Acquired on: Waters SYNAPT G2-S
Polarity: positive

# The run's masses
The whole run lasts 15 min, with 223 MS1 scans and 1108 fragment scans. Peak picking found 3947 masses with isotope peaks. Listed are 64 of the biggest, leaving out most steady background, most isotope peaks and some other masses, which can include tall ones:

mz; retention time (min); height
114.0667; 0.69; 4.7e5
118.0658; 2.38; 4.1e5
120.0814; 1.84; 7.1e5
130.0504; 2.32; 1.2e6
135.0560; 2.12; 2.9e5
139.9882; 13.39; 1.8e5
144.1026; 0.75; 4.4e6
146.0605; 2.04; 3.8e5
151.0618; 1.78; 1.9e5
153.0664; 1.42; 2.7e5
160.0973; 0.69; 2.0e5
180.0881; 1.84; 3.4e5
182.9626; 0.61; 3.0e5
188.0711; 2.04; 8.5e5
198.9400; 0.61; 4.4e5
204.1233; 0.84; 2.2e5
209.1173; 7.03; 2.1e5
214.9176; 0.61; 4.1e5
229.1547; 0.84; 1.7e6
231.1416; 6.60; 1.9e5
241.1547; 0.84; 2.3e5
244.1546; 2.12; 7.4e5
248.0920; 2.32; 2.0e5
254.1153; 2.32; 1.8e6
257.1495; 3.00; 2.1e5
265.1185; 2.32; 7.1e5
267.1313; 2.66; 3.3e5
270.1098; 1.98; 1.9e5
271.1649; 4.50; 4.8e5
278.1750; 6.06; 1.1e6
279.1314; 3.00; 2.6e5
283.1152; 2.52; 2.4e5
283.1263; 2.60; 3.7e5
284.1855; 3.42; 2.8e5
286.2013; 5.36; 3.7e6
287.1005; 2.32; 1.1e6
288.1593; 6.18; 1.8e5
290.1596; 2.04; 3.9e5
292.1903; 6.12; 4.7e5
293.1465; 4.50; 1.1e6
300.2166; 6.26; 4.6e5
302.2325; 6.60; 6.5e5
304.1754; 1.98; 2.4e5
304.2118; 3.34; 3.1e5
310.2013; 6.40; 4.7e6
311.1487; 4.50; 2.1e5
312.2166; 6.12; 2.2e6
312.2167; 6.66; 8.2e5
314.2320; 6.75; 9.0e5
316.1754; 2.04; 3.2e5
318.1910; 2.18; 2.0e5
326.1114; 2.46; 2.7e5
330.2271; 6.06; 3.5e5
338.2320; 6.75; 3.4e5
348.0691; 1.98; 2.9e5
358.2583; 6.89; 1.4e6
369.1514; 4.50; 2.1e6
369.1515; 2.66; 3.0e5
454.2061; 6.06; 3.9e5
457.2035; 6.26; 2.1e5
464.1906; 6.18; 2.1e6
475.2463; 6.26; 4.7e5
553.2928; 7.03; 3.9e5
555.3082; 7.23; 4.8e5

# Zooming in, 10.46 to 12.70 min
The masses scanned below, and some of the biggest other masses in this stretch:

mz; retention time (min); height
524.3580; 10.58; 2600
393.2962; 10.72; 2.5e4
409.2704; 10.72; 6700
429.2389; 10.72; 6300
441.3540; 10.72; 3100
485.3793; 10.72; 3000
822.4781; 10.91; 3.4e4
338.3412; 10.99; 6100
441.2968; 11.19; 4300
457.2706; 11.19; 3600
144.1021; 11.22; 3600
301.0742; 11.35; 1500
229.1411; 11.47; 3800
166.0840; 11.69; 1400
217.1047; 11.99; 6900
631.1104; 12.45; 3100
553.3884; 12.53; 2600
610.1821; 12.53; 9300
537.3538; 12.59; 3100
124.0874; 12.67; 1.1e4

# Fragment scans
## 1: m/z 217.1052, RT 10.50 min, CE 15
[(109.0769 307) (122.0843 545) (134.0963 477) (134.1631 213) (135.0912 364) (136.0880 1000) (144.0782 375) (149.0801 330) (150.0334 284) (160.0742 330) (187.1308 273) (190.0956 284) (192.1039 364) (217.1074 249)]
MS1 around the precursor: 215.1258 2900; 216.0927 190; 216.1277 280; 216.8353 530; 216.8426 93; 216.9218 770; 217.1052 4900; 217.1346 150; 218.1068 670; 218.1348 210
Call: Losses from the precursor: HCN to 190.0956. Low-mass fragments fit 109.0769 C6H9N2+.

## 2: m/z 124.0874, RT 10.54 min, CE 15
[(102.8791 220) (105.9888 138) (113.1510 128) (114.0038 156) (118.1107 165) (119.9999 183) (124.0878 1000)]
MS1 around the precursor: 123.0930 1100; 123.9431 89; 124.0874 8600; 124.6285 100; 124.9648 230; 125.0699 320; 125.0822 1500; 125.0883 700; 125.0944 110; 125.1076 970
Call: Ion formula C6H10N3+; adduct and structure open. This scan alone may not settle the call.

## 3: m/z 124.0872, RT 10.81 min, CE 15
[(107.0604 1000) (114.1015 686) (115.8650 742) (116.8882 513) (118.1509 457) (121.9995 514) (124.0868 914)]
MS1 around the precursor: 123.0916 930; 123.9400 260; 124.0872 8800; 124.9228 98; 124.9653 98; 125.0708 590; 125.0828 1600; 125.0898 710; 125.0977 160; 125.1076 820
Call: Best ion formula, uncertain: C6H10N3+. Much of the strong signal is not assigned to this ion.

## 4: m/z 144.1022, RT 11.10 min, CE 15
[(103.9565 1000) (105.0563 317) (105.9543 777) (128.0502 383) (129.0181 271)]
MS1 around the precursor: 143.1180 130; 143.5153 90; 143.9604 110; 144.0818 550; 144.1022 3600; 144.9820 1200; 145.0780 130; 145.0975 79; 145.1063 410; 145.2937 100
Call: Best ion formula, uncertain: C7H14NO2+. Much of the strong signal is not assigned to this ion.

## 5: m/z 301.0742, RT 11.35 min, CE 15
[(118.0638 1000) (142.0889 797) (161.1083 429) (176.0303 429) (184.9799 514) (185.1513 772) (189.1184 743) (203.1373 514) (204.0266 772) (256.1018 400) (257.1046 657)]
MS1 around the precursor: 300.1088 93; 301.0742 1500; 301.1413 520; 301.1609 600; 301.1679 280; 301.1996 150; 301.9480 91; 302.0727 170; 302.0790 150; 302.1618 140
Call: Best ion formula, uncertain: C18H15NaOP+. Another ion of the same compound would help confirm this. Much of the strong signal is not assigned to this ion. The spectrum may be mixed.

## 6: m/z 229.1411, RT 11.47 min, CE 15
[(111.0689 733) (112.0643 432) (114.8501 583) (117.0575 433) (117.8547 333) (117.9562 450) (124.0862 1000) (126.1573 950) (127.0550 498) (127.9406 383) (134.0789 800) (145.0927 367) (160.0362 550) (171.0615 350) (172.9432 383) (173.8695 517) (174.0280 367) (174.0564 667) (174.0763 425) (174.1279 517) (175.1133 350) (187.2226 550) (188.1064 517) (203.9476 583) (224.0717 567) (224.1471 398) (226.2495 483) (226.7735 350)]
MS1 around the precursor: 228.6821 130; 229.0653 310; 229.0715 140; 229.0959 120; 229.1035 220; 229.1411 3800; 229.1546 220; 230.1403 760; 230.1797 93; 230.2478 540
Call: Unknown.

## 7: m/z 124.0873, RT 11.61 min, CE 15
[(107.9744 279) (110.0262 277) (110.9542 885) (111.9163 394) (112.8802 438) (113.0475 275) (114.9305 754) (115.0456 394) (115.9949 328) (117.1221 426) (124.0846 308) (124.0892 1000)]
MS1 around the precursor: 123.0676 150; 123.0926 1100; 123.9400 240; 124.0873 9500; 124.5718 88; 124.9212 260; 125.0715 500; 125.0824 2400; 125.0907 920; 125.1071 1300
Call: Best ion formula, uncertain: C6H10N3+. This scan alone may not settle the call. Much of the strong signal is not assigned to this ion.

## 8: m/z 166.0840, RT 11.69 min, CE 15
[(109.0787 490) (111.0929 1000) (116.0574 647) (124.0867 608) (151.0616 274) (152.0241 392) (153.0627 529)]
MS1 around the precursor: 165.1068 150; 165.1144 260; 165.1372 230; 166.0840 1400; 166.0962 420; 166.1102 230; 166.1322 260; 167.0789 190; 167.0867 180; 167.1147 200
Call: Best ion formula, uncertain: C7H13NNaO2+. Another ion of the same compound would help confirm this. Much of the strong signal is not assigned to this ion. The spectrum may be mixed.

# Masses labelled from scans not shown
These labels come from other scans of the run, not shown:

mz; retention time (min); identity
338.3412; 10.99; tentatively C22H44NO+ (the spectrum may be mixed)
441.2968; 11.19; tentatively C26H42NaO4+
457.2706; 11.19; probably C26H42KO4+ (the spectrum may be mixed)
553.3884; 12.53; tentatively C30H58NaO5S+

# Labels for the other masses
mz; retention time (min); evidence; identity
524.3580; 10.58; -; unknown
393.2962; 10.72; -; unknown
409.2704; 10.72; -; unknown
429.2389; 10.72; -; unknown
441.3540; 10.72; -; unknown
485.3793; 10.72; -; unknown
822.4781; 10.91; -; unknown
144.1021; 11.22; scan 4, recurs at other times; tentatively C7H14NO2+ (the spectrum may be mixed) (perhaps background, or a peak's tail)
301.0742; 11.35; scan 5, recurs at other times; tentatively C18H15NaOP+ (the spectrum may be mixed) (perhaps background, or a peak's tail)
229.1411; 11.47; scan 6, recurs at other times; unknown (perhaps background, or a peak's tail)
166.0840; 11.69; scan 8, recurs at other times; tentatively C7H13NNaO2+ (the spectrum may be mixed) (perhaps background, or a peak's tail)
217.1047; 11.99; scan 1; unknown
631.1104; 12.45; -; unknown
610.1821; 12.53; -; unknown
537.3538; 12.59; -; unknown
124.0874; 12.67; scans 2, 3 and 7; probably C6H10N3+